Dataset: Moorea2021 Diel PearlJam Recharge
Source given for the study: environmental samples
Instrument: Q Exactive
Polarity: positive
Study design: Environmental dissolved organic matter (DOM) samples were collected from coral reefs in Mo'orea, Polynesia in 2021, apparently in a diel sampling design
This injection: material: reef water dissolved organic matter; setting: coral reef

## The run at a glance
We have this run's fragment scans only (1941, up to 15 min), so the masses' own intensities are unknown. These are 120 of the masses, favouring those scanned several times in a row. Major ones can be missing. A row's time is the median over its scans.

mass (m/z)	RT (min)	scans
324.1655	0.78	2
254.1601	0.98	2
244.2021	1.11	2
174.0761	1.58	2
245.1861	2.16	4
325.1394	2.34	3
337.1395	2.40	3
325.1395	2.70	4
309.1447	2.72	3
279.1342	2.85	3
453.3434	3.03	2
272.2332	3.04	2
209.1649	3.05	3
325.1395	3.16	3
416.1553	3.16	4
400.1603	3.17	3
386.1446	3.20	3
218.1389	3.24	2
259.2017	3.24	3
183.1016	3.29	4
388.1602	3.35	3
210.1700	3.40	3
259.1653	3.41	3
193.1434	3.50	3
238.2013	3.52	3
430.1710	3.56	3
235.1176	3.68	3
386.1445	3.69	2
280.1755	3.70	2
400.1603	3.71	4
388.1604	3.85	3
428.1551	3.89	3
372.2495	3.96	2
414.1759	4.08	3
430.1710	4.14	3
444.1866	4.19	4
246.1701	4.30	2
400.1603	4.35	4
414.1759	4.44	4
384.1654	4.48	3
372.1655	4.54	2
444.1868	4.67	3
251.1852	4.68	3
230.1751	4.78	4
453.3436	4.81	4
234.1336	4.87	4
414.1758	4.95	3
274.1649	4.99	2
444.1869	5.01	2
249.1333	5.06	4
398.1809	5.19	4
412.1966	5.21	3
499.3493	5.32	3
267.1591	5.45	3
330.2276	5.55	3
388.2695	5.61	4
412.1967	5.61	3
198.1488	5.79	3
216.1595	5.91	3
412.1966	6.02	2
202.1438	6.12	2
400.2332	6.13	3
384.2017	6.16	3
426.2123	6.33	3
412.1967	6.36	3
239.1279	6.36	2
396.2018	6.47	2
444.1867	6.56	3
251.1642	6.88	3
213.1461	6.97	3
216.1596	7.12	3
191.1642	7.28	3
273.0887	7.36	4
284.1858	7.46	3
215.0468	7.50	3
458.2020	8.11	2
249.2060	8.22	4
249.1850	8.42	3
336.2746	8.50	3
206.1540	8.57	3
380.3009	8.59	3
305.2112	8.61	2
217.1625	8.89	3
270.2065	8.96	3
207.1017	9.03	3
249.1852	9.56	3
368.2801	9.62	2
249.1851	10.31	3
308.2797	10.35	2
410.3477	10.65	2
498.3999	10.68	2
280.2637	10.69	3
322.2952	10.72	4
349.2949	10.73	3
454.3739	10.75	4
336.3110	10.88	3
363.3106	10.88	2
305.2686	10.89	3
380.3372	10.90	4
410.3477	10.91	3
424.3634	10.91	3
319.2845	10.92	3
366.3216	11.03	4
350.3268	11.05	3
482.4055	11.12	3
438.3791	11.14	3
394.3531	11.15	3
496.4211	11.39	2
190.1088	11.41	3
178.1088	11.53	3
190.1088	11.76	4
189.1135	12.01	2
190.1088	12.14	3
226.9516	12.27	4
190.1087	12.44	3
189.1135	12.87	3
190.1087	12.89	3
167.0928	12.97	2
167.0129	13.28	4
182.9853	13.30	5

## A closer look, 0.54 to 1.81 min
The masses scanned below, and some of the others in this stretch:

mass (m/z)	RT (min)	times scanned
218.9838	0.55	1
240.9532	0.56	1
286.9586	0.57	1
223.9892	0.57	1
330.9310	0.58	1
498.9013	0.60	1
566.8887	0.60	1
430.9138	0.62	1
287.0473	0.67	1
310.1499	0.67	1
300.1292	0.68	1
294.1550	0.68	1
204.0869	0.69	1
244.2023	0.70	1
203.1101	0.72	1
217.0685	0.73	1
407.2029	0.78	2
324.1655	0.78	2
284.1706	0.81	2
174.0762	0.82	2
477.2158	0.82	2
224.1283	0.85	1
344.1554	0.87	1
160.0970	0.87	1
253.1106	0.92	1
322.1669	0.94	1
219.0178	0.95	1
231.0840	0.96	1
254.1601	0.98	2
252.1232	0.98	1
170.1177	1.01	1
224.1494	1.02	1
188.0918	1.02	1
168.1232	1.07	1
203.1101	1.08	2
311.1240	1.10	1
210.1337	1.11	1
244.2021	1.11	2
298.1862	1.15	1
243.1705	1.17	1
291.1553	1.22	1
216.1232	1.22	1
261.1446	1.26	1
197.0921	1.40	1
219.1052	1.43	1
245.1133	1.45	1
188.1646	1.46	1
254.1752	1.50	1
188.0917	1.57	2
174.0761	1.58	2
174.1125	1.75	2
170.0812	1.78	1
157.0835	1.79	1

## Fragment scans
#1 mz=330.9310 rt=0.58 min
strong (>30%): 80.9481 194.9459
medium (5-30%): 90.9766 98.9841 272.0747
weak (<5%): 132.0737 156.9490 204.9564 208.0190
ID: Reads as inorganic or metal-containing ion. (p = 0.80)

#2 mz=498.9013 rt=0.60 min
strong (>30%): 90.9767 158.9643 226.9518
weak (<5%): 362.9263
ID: Reads as salt cluster ion. (p = 0.96)

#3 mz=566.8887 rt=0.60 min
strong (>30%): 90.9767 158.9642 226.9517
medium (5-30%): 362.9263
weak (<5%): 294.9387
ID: Reads as salt cluster ion. (p = 0.80)

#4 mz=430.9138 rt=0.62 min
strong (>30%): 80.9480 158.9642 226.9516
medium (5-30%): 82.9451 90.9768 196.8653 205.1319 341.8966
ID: Reads as salt cluster ion. (p = 0.80)

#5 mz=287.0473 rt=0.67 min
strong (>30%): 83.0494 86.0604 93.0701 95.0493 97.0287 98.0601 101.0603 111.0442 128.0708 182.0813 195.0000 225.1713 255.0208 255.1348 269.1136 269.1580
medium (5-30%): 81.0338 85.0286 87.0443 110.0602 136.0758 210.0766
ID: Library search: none. No formula scored well. Neutral losses: CH4O to 255.0208. Fragments with one fitting formula: 97.0287 C5H5O2+, 95.0493 C6H7O+, 87.0443 C4H7O2+, 86.0604 C4H8NO+, 85.0286 C4H5O2+, 83.0494 C5H7O+, 81.0338 C5H5O+.

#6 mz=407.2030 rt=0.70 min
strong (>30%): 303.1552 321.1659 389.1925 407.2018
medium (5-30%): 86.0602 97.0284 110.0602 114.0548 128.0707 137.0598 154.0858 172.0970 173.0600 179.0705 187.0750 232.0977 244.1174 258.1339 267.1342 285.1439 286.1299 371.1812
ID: Best ion formula, uncertain: C17H31N2O9+. This scan alone may not settle the call. (p = 0.66).
Peak assignments:
- 86.0602: C4H8NO+
- 97.0284: C5H5O2+
- 110.0602: C6H8NO+
- 114.0548: C5H8NO2+
- 128.0707: C6H10NO2+
- 137.0598: C8H9O2+
- 154.0858: C8H12NO2+
- 172.0970: C8H14NO3+
- 173.0600: C11H9O2+
- 179.0705: C10H11O3+
- 187.0750: C12H11O2+
- 244.1174: C11H18NO5+
- 258.1339: C12H20NO5+
- 285.1439: C13H21N2O5+
- 303.1552: C13H23N2O6+
- 321.1659: C13H25N2O7+ (loss of C4H6O2)
- 371.1812: C17H27N2O7+ (loss of 2 H2O)
- 389.1925: C17H29N2O8+ (loss of H2O)
- 407.2018: C17H31N2O9+ precursor

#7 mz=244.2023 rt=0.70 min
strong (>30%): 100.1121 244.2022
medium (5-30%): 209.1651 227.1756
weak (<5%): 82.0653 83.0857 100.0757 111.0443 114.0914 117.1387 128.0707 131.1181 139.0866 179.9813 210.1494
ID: [M+H]+ of C12H25N3O2; best candidate, uncertain: N'-(6-aminohexyl)hexanediamide, NCCCCCCNC(=O)CCCCC(N)=O. (p = 0.52).
Peak assignments:
- 100.1121: C6H14N+
- 114.0914: C6H12NO+
- 117.1387: C6H17N2+
- 128.0707: C6H10NO2+
- 209.1651: C12H21N2O+ (loss of H2O + NH3)
- 227.1756: C12H23N2O2+ (loss of NH3)
- 244.2022: C12H26N3O2+ precursor
Candidates for C12H25N3O2 [M+H]+, with the chance of each:
- N'-(6-aminohexyl)hexanediamide, NCCCCCCNC(=O)CCCCC(N)=O: 0.52
- something else: 0.48

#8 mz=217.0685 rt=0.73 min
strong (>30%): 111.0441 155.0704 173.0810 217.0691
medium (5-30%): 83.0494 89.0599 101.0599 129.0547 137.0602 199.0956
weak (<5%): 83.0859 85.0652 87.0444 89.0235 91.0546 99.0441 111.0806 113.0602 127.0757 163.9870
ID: Best ion formula, uncertain: C7H14NaO6+. This scan alone may not settle the call.

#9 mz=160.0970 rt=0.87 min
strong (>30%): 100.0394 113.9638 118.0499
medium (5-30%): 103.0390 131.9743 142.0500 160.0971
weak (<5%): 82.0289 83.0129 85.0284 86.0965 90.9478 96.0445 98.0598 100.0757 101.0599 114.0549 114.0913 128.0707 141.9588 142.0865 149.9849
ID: C7H14NO3+; most likely C7H13NO3 as [M+H]+. No structure assigned. (p = 0.86).
Peak assignments:
- 96.0445: C5H6NO+
- 100.0394: C4H6NO2+ (loss of C3H8O)
- 103.0390: C4H7O3+ (loss of C3H7N)
- 114.0549: C5H8NO2+ (loss of C2H6O)
- 114.0913: C6H12NO+ (loss of CH2O2)
- 118.0499: C4H8NO3+ (loss of C3H6)
- 160.0971: C7H14NO3+ precursor

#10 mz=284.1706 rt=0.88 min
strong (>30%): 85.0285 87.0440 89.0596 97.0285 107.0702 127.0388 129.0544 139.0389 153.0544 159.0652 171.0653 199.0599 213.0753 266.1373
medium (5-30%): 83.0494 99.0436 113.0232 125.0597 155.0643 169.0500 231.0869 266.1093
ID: Best ion formula, uncertain: C11H26NO7+. Another ion of the same compound would help confirm this. (p = 0.68).
Peak assignments:
- 83.0494: C5H7O+
- 85.0285: C4H5O2+
- 87.0440: C4H7O2+
- 89.0596: C4H9O2+
- 97.0285: C5H5O2+
- 99.0436: C5H7O2+
- 107.0702: C4H11O3+
- 113.0232: C5H5O3+
- 125.0597: C7H9O2+
- 127.0388: C6H7O3+
- 129.0544: C6H9O3+
- 139.0389: C7H7O3+
- 153.0544: C8H9O3+
- 171.0653: C8H11O4+

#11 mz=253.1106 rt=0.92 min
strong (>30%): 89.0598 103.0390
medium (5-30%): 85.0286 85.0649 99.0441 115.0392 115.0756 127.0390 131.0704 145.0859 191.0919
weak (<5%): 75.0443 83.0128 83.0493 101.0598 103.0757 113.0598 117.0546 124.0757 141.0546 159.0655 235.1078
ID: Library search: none. Ranked ion formulas (unconfirmed): C10H21O5S+, score 0.56. If right, neutral C10H20O5S, [M+H]+. Under C10H21O5S+: assigned product ions: 191.0919 C8H15O5+, 145.0859 C7H13O3+, 131.0704 C6H11O3+, 127.0390 C6H7O3+, 115.0756 C6H11O2+, 115.0392 C5H7O3+, 103.0390 C4H7O3+, 99.0441 C5H7O2+, 89.0598 C4H9O2+, 85.0649 C5H9O+, 85.0286 C4H5O2+.

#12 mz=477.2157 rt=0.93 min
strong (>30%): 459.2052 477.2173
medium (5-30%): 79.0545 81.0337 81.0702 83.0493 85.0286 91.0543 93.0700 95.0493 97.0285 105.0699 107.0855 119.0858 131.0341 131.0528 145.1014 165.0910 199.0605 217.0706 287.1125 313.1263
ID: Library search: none. Ranked ion formulas (unconfirmed): C22H37O9S+, score 0.35. Neutral losses: H2O to 459.2052. Fragments with one fitting formula: 145.1014 C11H13+, 131.0341 C5H7O4+, 119.0858 C9H11+, 107.0855 C8H11+, 105.0699 C8H9+, 97.0285 C5H5O2+, 95.0493 C6H7O+, 93.0700 C7H9+, 91.0543 C7H7+, 85.0286 C4H5O2+, 83.0493 C5H7O+, 81.0702 C6H9+, 81.0337 C5H5O+, 79.0545 C6H7+. Often a marker: 91.0543 (benzyl or tropylium); isomers are possible.

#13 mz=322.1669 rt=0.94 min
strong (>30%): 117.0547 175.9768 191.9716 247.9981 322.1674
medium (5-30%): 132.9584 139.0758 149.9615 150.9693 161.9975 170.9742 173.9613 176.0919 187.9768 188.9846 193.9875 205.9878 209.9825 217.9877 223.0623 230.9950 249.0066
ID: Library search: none. No formula scored well. Fragments with one fitting formula: 139.0758 C8H11O2+, 117.0547 C5H9O3+.

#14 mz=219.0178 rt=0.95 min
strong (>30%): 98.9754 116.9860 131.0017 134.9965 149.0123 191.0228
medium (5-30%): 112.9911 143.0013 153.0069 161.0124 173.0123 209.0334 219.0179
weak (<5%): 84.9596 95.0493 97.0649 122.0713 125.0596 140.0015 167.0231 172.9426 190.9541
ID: Likely calcium adduct ion: CaC6H11O6+. (p = 0.94)

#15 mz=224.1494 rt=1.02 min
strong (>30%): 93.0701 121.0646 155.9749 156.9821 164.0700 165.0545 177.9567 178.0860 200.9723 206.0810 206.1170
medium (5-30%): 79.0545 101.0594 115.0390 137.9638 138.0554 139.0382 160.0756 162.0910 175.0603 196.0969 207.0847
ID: Best ion formula, uncertain: C9H22NO5+. Another ion of the same compound would help confirm this.

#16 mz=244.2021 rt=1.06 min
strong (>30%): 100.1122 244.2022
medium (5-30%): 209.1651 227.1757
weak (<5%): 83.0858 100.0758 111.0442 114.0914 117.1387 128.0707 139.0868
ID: [M+H]+ of C12H25N3O2; best candidate, uncertain: N'-(6-aminohexyl)hexanediamide, NCCCCCCNC(=O)CCCCC(N)=O. (p = 0.52).
Peak assignments:
- 100.1122: C6H14N+
- 117.1387: C6H17N2+
- 128.0707: C6H10NO2+
- 209.1651: C12H21N2O+ (loss of H2O + NH3)
- 227.1757: C12H23N2O2+ (loss of NH3)
- 244.2022: C12H26N3O2+ precursor
Candidates for C12H25N3O2 [M+H]+, with the chance of each:
- N'-(6-aminohexyl)hexanediamide, NCCCCCCNC(=O)CCCCC(N)=O: 0.52
- something else: 0.48

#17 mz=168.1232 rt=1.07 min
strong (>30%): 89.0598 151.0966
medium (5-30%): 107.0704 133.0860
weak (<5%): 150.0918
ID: [M+NH4]+ of C6H14O4, probably Triethylene glycol, OCCOCCOCCO. (p = 0.81). Likely class: Organooxygen compounds.
Peak assignments:
- 89.0598: C4H9O2+
- 107.0704: C4H11O3+ (loss of C2H7NO)
- 133.0860: C6H13O3+ (loss of H2O + NH3)
- 151.0966: C6H15O4+ (loss of NH3)
Candidates for C6H14O4 [M+NH4]+, with the chance of each:
- Triethylene glycol, OCCOCCOCCO: 0.81
- something else: 0.19

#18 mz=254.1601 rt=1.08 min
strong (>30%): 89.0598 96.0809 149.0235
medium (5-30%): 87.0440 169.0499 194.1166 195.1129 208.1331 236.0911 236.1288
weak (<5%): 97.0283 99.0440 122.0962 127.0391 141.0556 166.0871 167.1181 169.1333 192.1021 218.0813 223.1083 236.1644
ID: Best ion formula, uncertain: C11H20N5O2+. This scan alone may not settle the call.

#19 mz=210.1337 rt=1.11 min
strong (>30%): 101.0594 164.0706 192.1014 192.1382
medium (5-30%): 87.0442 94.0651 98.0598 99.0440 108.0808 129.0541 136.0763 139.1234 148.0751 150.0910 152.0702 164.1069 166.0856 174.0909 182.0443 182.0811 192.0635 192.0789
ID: Best ion formula, uncertain: C8H20NO5+. This spectrum alone may not be enough to confirm it.

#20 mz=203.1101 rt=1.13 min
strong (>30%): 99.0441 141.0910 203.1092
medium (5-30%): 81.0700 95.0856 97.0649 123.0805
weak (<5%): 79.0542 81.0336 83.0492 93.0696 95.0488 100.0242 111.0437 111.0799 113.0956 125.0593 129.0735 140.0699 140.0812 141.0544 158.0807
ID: Best ion formula, uncertain: C10H19O2S+. (p = 0.82).
Peak assignments:
- 81.0700: C6H9+
- 95.0856: C7H11+
- 97.0649: C6H9O+
- 99.0441: C5H7O2+
- 123.0805: C8H11O+
- 141.0910: C8H13O2+ (loss of C2H6S)
- 203.1092: C10H19O2S+ precursor

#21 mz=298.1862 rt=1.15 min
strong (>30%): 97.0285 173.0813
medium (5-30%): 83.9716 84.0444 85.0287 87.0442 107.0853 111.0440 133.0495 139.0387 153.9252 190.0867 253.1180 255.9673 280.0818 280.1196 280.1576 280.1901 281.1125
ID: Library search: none. Ranked ion formulas (unconfirmed): C12H28NO7+, score 0.24. Fragments with one fitting formula: 97.0285 C5H5O2+, 87.0442 C4H7O2+, 85.0287 C4H5O2+, 84.0444 C4H6NO+.

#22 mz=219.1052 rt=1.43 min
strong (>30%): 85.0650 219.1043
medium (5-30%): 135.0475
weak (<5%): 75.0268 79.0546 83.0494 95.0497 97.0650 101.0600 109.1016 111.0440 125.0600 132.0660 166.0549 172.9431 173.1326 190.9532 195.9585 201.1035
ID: Best ion formula, uncertain: C10H19O3S+. This spectrum alone may not be enough to confirm it. (p = 0.61).
Peak assignments:
- 85.0650: C5H9O+
- 135.0475: C5H11O2S+ (loss of C5H8O)
- 219.1043: C10H19O3S+ precursor

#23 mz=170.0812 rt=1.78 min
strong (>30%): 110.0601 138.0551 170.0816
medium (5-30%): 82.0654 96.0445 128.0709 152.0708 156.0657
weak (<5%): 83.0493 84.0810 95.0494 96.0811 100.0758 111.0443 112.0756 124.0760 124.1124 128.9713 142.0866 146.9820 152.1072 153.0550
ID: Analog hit: N-Acetyl-D-Mannosamine | CC(=O)NC(C=O)C(O)C(O)C(O)CO | [M+H-2H2O]+ | delta -15.9949 | -O. (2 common, 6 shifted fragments) That gives C8H12NO3+. The link is tentative.
Peak assignments:
- 82.0654: C5H8N+ (loss of C3H4O3)
- 83.0493: C5H7O+ (loss of C3H5NO2)
- 96.0445: C5H6NO+ (loss of C3H6O2)
- 110.0601: C6H8NO+ (loss of C2H4O2)
- 111.0443: C6H7O2+ (loss of C2H5NO)
- 128.0709: C6H10NO2+ (loss of C2H2O)
- 138.0551: C7H8NO2+ (loss of CH4O)
- 152.0708: C8H10NO2+ (loss of H2O)
- 170.0816: C8H12NO3+ precursor

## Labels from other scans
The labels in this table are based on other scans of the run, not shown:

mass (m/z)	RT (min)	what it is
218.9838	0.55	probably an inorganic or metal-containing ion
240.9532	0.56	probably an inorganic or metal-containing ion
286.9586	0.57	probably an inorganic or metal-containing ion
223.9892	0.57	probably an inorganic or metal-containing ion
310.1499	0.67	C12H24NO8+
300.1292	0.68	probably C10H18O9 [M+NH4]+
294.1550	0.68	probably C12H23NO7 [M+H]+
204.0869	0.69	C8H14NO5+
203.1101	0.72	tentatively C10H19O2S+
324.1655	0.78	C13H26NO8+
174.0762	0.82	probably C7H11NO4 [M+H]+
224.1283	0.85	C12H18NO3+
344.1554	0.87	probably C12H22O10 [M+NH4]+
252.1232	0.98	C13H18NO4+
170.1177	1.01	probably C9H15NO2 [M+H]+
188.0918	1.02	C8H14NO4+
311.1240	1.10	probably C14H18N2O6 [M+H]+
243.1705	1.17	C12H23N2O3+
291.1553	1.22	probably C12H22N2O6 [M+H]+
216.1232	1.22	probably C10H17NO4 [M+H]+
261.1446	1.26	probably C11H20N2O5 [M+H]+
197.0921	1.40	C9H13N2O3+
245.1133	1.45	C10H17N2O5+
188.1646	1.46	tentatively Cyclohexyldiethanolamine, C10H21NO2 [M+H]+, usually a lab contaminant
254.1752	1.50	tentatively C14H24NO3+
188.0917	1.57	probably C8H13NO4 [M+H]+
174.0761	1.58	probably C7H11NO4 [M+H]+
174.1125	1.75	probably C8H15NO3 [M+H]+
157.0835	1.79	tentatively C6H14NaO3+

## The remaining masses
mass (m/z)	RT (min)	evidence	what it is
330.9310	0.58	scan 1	probably an inorganic or metal-containing ion
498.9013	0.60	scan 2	probably a salt cluster ion
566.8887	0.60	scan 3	probably a salt cluster ion
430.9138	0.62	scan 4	probably a salt cluster ion
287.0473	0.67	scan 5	unknown
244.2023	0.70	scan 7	tentatively N'-(6-aminohexyl)hexanediamide, C12H25N3O2 [M+H]+, usually a lab contaminant
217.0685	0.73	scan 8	tentatively C7H14NaO6+
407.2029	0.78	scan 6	tentatively C17H31N2O9+
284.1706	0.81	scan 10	tentatively C11H26NO7+
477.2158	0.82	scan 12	unknown
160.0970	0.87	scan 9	probably C7H13NO3 [M+H]+
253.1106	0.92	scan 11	unknown
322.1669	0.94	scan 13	unknown
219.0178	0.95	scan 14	probably a calcium adduct ion
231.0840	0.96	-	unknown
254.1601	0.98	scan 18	tentatively C11H20N5O2+
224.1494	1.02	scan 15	tentatively C9H22NO5+
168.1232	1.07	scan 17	likely Triethylene glycol, C6H14O4 [M+NH4]+, usually a lab contaminant
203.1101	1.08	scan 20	tentatively C10H19O2S+
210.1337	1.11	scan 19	tentatively C8H20NO5+
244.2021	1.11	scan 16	tentatively N'-(6-aminohexyl)hexanediamide, C12H25N3O2 [M+H]+, usually a lab contaminant
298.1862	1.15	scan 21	unknown
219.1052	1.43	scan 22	tentatively C10H19O3S+
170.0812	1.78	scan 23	C8H12NO3+